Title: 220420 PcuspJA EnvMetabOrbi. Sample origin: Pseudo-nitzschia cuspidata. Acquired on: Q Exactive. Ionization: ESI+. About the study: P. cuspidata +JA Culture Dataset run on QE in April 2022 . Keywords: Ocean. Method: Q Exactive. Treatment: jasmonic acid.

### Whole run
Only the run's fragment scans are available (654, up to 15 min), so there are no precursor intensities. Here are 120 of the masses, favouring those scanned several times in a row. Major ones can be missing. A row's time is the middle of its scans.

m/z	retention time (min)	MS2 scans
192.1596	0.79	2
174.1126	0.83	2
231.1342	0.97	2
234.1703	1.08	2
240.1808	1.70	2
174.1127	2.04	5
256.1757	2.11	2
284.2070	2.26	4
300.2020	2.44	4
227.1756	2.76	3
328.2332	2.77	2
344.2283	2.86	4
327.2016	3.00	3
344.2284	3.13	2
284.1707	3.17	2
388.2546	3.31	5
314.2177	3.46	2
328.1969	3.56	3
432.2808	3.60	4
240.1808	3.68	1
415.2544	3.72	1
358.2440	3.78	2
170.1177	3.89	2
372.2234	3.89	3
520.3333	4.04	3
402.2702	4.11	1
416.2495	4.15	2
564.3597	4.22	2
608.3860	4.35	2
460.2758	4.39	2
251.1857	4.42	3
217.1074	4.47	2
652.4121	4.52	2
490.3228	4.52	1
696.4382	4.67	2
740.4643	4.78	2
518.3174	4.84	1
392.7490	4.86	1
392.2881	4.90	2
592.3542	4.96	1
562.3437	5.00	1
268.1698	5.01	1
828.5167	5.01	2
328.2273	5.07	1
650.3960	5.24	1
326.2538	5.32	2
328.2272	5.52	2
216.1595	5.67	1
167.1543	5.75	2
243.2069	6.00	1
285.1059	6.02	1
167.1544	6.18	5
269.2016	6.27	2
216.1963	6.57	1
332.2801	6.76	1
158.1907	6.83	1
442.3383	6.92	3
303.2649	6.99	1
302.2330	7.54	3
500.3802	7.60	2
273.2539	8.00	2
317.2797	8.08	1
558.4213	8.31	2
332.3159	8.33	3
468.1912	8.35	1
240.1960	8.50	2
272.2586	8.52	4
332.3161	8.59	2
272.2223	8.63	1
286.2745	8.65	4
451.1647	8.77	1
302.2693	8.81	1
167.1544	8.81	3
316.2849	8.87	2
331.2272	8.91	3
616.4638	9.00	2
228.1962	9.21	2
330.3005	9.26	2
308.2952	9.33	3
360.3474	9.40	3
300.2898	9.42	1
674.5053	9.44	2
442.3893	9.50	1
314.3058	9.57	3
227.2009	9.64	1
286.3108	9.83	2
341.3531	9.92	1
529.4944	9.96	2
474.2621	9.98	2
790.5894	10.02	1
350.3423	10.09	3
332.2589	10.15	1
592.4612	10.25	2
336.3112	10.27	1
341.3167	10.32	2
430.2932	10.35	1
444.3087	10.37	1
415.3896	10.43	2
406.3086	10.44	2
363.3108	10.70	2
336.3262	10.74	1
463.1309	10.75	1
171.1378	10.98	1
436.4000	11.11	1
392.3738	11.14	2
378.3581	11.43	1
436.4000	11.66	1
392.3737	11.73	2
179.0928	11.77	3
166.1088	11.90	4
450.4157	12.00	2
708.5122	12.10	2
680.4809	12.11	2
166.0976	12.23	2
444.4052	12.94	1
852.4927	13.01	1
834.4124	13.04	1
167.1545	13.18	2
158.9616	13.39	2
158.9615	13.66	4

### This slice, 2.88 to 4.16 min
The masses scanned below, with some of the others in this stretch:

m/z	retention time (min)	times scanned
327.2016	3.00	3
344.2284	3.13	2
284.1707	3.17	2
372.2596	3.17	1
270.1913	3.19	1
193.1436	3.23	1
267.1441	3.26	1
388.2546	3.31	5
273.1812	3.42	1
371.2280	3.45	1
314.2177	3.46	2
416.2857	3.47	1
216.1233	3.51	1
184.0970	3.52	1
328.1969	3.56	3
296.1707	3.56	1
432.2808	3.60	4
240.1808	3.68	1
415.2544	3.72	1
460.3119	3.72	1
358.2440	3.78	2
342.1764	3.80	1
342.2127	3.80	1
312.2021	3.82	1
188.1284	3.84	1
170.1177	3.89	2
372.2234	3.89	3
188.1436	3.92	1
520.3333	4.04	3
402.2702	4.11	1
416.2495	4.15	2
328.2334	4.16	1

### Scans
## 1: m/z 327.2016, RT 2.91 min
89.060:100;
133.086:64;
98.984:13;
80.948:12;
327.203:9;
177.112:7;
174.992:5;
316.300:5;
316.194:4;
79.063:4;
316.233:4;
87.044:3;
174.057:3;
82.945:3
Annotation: [M+H]+ of C14H30O8; best candidate, uncertain: heptaethylene glycol, OCCOCCOCCOCCOCCOCCOCCO. Another ion of the same compound would help confirm this. (p = 0.55)

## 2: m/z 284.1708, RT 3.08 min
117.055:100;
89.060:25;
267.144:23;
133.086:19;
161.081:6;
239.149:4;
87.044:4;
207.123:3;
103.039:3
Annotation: Mass differences fit NH3 to 267.144. [M+NH4]+ of C11H22O7; best candidate, uncertain: COC(=O)COCCOCCOCCOCCO. (p = 0.69).
Structure candidates for C11H22O7 [M+NH4]+, most likely first:
- 69% COC(=O)COCCOCCOCCOCCO
- 31% none of these

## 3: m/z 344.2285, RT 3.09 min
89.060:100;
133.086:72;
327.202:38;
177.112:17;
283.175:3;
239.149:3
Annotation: Assigned ions: 133.086 C6H13O3+, 89.060 C4H9O2+. [M+NH4]+ of C14H30O8: heptaethylene glycol, OCCOCCOCCOCCOCCOCCOCCO. (p = 0.96).
Structure candidates for C14H30O8 [M+NH4]+, most likely first:
- 96% heptaethylene glycol, OCCOCCOCCOCCOCCOCCOCCO
- 4% none of these

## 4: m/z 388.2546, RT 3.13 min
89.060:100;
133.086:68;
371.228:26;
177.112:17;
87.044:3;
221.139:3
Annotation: Fragment formulas: 371.228 C16H35O9+, 133.086 C6H13O3+, 89.060 C4H9O2+. [M+NH4]+ of C16H34O9: Octaethylene glycol, OCCOCCOCCOCCOCCOCCOCCOCCO. (p = 0.91). Likely class: Organooxygen compounds.
Structure candidates for C16H34O9 [M+NH4]+, most likely first:
- 91% Octaethylene glycol, OCCOCCOCCOCCOCCOCCOCCOCCO
- 9% none of these

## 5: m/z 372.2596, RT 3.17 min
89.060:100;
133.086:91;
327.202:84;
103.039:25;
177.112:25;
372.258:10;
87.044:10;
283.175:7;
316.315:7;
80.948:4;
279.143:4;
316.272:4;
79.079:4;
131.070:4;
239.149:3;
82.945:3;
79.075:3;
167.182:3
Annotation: Mass differences fit C2H7N to 327.202. C16H38NO8+; most likely C16H34O8 as [M+NH4]+. No structure assigned. (p = 0.86) Likely class: Organooxygen compounds.

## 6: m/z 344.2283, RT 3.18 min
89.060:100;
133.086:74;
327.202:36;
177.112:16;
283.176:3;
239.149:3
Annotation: Assigned ions: 327.202 C14H31O8+, 177.112 C8H17O4+, 133.086 C6H13O3+, 89.060 C4H9O2+. [M+NH4]+ of C14H30O8: heptaethylene glycol, OCCOCCOCCOCCOCCOCCOCCO. (p = 0.96). Likely class: Organooxygen compounds.
Structure candidates for C14H30O8 [M+NH4]+, most likely first:
- 96% heptaethylene glycol, OCCOCCOCCOCCOCCOCCOCCO
- 4% none of these

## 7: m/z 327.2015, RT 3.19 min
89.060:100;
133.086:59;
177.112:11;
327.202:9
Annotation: The ion is C14H31O8+. (p = 1.00)

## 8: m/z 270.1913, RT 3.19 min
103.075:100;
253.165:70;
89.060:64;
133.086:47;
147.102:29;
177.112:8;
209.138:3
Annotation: [M+NH4]+ of C11H24O6: 2,5,8,11,14-Pentaoxahexadecan-16-ol, COCCOCCOCCOCCOCCO. (p = 0.95). Likely class: Organooxygen compounds.
Structure candidates for C11H24O6 [M+NH4]+, most likely first:
- 95% 2,5,8,11,14-Pentaoxahexadecan-16-ol, COCCOCCOCCOCCOCCO
- 5% none of these

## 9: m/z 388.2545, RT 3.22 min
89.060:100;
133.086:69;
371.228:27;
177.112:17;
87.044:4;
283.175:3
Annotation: Peaks explained: 371.228 C16H35O9+, 177.112 C8H17O4+, 133.086 C6H13O3+, 89.060 C4H9O2+. [M+NH4]+ of C16H34O9: Octaethylene glycol, OCCOCCOCCOCCOCCOCCOCCOCCO. (p = 0.91).
Structure candidates for C16H34O9 [M+NH4]+, most likely first:
- 91% Octaethylene glycol, OCCOCCOCCOCCOCCOCCOCCOCCO
- 9% none of these

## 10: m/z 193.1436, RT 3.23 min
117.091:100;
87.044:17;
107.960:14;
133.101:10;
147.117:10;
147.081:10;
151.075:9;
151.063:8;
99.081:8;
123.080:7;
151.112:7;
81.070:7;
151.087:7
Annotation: C9H21O4+; most likely C9H20O4 as [M+H]+. No structure assigned. (p = 0.87)

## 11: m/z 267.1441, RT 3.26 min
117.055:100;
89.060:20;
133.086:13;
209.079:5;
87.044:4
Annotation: Assigned product ions: 133.086 C6H13O3+, 117.055 C5H9O3+, 89.060 C4H9O2+. The ion is C11H23O7+. (p = 1.00)

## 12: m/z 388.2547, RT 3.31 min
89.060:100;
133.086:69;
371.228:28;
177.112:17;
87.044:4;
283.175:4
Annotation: Peaks explained: 133.086 C6H13O3+, 89.060 C4H9O2+. [M+NH4]+ of C16H34O9: Octaethylene glycol, OCCOCCOCCOCCOCCOCCOCCOCCO. (p = 0.91). Likely class: Organooxygen compounds.
Structure candidates for C16H34O9 [M+NH4]+, most likely first:
- 91% Octaethylene glycol, OCCOCCOCCOCCOCCOCCOCCOCCO
- 9% none of these

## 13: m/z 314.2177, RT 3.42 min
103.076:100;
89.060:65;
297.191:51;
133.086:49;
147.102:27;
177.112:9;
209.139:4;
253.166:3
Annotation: Mass differences fit NH3 to 297.191. Likely hexaethylene glycol monomethyl ether, COCCOCCOCCOCCOCCOCCO (C13H28O7, [M+NH4]+). (p = 0.80).
Structure candidates for C13H28O7 [M+NH4]+, most likely first:
- 80% hexaethylene glycol monomethyl ether, COCCOCCOCCOCCOCCOCCO
- 20% none of these

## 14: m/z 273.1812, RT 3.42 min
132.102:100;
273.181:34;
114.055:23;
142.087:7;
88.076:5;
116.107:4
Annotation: C13H25N2O4+; most likely C13H24N2O4 as [M+H]+. No structure assigned. (p = 0.91)

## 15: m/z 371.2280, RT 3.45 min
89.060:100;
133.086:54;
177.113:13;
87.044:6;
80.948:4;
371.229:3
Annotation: [M+H]+ of C16H34O9: Octaethylene glycol, OCCOCCOCCOCCOCCOCCOCCOCCO. (p = 0.91). Likely class: Organooxygen compounds.
Structure candidates for C16H34O9 [M+H]+, most likely first:
- 91% Octaethylene glycol, OCCOCCOCCOCCOCCOCCOCCOCCO
- 9% none of these

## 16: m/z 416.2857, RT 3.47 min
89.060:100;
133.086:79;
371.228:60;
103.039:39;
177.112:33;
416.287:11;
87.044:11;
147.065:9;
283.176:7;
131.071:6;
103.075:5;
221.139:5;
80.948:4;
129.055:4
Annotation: Mass differences fit C2H7N to 371.228. Fragment formulas: 371.228 C16H35O9+, 133.086 C6H13O3+, 103.039 C4H7O3+, 89.060 C4H9O2+. C18H42NO9+; most likely C18H38O9 as [M+NH4]+. No structure assigned. (p = 0.82).
Structure candidates for C18H38O9 [M+NH4]+, most likely first:
- 41% 3,6,9,12,15,18,21,24-octaoxahexacosan-1-ol, CCOCCOCCOCCOCCOCCOCCOCCOCCO
- 59% none of these

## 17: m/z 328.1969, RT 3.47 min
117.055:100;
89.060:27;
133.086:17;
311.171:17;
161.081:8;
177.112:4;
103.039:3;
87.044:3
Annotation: Mass differences fit NH3 to 311.171. Likely COC(=O)COCCOCCOCCOCCOCCO (C13H26O8, [M+NH4]+). (p = 0.73).
Structure candidates for C13H26O8 [M+NH4]+, most likely first:
- 73% COC(=O)COCCOCCOCCOCCOCCO
- 27% none of these

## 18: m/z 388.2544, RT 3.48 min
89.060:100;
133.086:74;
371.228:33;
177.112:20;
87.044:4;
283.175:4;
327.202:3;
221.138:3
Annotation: [M+NH4]+ of C16H34O9: Octaethylene glycol, OCCOCCOCCOCCOCCOCCOCCOCCO. (p = 0.92).
Structure candidates for C16H34O9 [M+NH4]+, most likely first:
- 92% Octaethylene glycol, OCCOCCOCCOCCOCCOCCOCCOCCO
- 8% none of these

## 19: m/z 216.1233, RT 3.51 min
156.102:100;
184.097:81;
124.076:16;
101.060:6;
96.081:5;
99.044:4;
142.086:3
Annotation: Fragments: 184.097 C9H14NO3+, 156.102 C8H14NO2+. The ion is C10H18NO4+. (p = 1.00)

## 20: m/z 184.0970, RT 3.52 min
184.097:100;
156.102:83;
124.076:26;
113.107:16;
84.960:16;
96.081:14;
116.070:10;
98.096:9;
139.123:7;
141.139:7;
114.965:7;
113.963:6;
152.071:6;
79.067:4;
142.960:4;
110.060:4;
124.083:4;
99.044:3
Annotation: Mass differences fit CO to 156.102, C2H4O2 to 124.076, C3H2O3 to 98.096. Assigned ions: 156.102 C8H14NO2+, 152.071 C8H10NO2+, 124.076 C7H10NO+, 116.070 C5H10NO2+, 98.096 C6H12N+, 96.081 C6H10N+. C9H14NO3+; most likely C9H13NO3 as [M+H]+. No structure assigned. (p = 0.86)

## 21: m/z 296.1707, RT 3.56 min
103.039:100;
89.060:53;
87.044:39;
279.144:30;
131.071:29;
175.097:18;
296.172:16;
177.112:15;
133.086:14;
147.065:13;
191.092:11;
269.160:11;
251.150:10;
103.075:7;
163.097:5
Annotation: Mass differences fit NH3 to 279.144, HCN to 269.160. Assigned product ions: 103.039 C4H7O3+, 89.060 C4H9O2+. [M+NH4]+ of C12H22O7; best candidate, uncertain: 1,4,7,10,13,16-hexaoxacyclooctadecan-2-one, O=C1COCCOCCOCCOCCOCCO1. (p = 0.66).
Structure candidates for C12H22O7 [M+NH4]+, most likely first:
- 66% 1,4,7,10,13,16-hexaoxacyclooctadecan-2-one, O=C1COCCOCCOCCOCCOCCO1
- 34% none of these

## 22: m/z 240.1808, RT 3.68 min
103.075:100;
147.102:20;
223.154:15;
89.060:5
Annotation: [M+NH4]+ of C10H22O5: Tetraglyme, COCCOCCOCCOCCOC. (p = 0.97).
Structure candidates for C10H22O5 [M+NH4]+, most likely first:
- 97% Tetraglyme, COCCOCCOCCOCCOC
- 3% none of these

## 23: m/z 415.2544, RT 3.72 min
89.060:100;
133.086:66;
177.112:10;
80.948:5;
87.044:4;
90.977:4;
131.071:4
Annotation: Peaks explained: 177.112 C8H17O4+, 133.086 C6H13O3+, 89.060 C4H9O2+, 87.044 C4H7O2+. Level 3: C18H38O10 | [M+H]+ | Nonaethylene glycol or isomer | OCCOCCOCCOCCOCCOCCOCCOCCOCCO

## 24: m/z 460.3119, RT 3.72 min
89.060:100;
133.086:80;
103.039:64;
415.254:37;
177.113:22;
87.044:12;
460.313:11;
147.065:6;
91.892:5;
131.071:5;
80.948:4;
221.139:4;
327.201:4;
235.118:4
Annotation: Mass differences fit C2H7N to 415.254. [M+NH4]+ of C20H42O10; best candidate, uncertain: PEG-10EO, CCOCCOCCOCCOCCOCCOCCOCCOCCOCCO. (p = 0.52).
Structure candidates for C20H42O10 [M+NH4]+, most likely first:
- 52% PEG-10EO, CCOCCOCCOCCOCCOCCOCCOCCOCCOCCO
- 48% none of these

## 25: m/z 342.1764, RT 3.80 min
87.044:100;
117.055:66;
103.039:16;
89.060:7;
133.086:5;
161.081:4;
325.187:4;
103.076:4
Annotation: Fragments: 117.055 C5H9O3+, 87.044 C4H7O2+. [M+NH4]+ of C13H24O9; best candidate, uncertain: COC(=O)COCCOCCOCCOCCOCC(=O)O. (p = 0.56).
Structure candidates for C13H24O9 [M+NH4]+, most likely first:
- 56% COC(=O)COCCOCCOCCOCCOCC(=O)O
- 44% none of these

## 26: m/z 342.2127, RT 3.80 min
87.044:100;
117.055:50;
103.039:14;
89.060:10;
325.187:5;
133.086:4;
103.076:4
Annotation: Peaks explained: 117.055 C5H9O3+, 103.039 C4H7O3+, 89.060 C4H9O2+, 87.044 C4H7O2+. C14H32NO8+; most likely C14H28O8 as [M+NH4]+. No structure assigned. (p = 0.98).
Structure candidates for C14H28O8 [M+NH4]+, most likely first:
- 11% COC(=O)CCOCCOCCOCCOCCOCCO
- 5% formylmethyl hexaethylene glycol, O=CCOCCOCCOCCOCCOCCOCCO
- 84% none of these

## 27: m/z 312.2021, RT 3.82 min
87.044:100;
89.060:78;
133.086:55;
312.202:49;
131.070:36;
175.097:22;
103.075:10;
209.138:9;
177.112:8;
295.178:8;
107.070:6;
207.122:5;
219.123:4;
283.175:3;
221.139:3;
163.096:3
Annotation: C13H30NO7+; most likely C13H26O7 as [M+NH4]+. No structure assigned. (p = 0.80).
Structure candidates for C13H26O7 [M+NH4]+, most likely first:
- 29% COCCOCCOCCOCCOCCC(=O)OC
- 4% OCCOCCOCCOCCOCCOCC1CO1
- 4% COCCOCCOCCOCCOCCOCC=O
- 63% none of these

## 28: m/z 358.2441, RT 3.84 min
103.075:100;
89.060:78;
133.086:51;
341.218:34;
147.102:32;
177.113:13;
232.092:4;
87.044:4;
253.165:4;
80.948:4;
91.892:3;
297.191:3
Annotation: Mass differences fit NH3 to 341.218. Likely COCCOCCOCCOCCOCCOCCOCCO (C15H32O8, [M+NH4]+). (p = 0.76).
Structure candidates for C15H32O8 [M+NH4]+, most likely first:
- 76% COCCOCCOCCOCCOCCOCCOCCO
- 24% none of these

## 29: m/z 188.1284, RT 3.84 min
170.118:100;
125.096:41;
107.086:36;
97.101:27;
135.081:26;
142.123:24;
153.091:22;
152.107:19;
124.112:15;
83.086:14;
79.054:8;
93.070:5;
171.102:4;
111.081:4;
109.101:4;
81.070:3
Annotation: Mass differences fit H2O to 170.118, H2O + NH3 to 153.091, 2 H2O to 152.107, CH2O2 to 142.123. [M+H]+ of C9H17NO3; best candidate, uncertain: 9-amino-9-oxononanoic acid, NC(=O)CCCCCCCC(=O)O. (p = 0.53). Likely class: Fatty Acyls.
Structure candidates for C9H17NO3 [M+H]+, most likely first:
- 53% 9-amino-9-oxononanoic acid, NC(=O)CCCCCCCC(=O)O
- 7% 8-amino-7-oxononanoic acid, CC(N)C(=O)CCCCCC(=O)O
- 5% 8-amino-2-methyl-8-oxooctanoic acid, CC(CCCCCC(N)=O)C(=O)O
- 35% none of these

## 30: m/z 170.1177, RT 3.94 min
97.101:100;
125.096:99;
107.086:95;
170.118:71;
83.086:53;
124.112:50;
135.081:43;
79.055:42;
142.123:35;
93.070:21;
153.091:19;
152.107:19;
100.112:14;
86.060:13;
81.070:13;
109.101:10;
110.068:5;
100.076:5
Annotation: Appears at about the same time as scan 29, and together they fit one molecule, C9H17NO3, as [M+H]+ there and [M+H-H2O]+ here. That would make the ion C9H16NO2+.

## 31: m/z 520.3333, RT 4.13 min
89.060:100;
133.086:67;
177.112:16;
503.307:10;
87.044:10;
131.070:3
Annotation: The precursor loses H3N (ammonia) to 503.307. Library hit: undecaethylene glycol; C22H46O12; [M+NH4]+; OCCOCCOCCOCCOCCOCCOCCOCCOCCOCCOCCO.

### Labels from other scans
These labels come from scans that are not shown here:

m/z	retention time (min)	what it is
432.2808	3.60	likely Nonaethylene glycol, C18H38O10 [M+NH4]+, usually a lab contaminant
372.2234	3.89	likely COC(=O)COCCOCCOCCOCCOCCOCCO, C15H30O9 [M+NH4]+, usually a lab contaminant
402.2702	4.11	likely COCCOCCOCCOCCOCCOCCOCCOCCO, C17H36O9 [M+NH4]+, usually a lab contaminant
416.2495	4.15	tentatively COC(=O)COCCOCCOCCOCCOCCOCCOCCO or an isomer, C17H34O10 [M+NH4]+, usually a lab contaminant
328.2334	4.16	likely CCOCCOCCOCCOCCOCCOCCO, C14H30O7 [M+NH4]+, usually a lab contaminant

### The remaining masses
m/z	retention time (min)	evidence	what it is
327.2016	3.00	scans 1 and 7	tentatively heptaethylene glycol, C14H30O8 [M+H]+, usually a lab contaminant
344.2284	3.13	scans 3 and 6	heptaethylene glycol, C14H30O8 [M+NH4]+, usually a lab contaminant
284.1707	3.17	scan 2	tentatively COC(=O)COCCOCCOCCOCCO, C11H22O7 [M+NH4]+, usually a lab contaminant
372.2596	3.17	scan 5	probably C16H34O8 [M+NH4]+
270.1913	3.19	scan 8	2,5,8,11,14-Pentaoxahexadecan-16-ol, C11H24O6 [M+NH4]+, usually a lab contaminant
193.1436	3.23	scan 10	probably C9H20O4 [M+H]+
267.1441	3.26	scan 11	C11H23O7+
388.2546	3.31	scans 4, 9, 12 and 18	Octaethylene glycol, C16H34O9 [M+NH4]+, usually a lab contaminant
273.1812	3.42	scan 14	probably C13H24N2O4 [M+H]+
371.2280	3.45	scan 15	Octaethylene glycol, C16H34O9 [M+H]+, usually a lab contaminant
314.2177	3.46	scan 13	likely hexaethylene glycol monomethyl ether, C13H28O7 [M+NH4]+, usually a lab contaminant
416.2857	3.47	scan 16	probably C18H38O9 [M+NH4]+
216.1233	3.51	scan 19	C10H18NO4+
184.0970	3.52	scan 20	probably C9H13NO3 [M+H]+
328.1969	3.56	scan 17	likely COC(=O)COCCOCCOCCOCCOCCO, C13H26O8 [M+NH4]+, usually a lab contaminant
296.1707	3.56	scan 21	tentatively 1,4,7,10,13,16-hexaoxacyclooctadecan-2-one, C12H22O7 [M+NH4]+, usually a lab contaminant
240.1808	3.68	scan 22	Tetraglyme, C10H22O5 [M+NH4]+, usually a lab contaminant
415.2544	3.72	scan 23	tentatively Nonaethylene glycol or an isomer, C18H38O10 [M+H]+, usually a lab contaminant
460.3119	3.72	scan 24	tentatively PEG-10EO, C20H42O10 [M+NH4]+, usually a lab contaminant
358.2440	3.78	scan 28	likely COCCOCCOCCOCCOCCOCCOCCO, C15H32O8 [M+NH4]+, usually a lab contaminant
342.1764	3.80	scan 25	tentatively COC(=O)COCCOCCOCCOCCOCC(=O)O, C13H24O9 [M+NH4]+, usually a lab contaminant
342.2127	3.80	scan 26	probably C14H28O8 [M+NH4]+
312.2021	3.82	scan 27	probably C13H26O7 [M+NH4]+
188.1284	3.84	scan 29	tentatively 9-amino-9-oxononanoic acid, C9H17NO3 [M+H]+
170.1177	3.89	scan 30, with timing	probably [M+H-H2O]+ of the molecule that gives 188.1284 (tentatively 9-amino-9-oxononanoic acid)
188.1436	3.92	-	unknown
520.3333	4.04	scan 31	putatively undecaethylene glycol, C22H46O12 [M+NH4]+, usually a lab contaminant

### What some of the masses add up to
- At 3.84 min, 2 masses probably come from one molecule, tentatively 9-amino-9-oxononanoic acid (C9H17NO3): 188.1284 [M+H]+ and 170.1177 [M+H-H2O]+.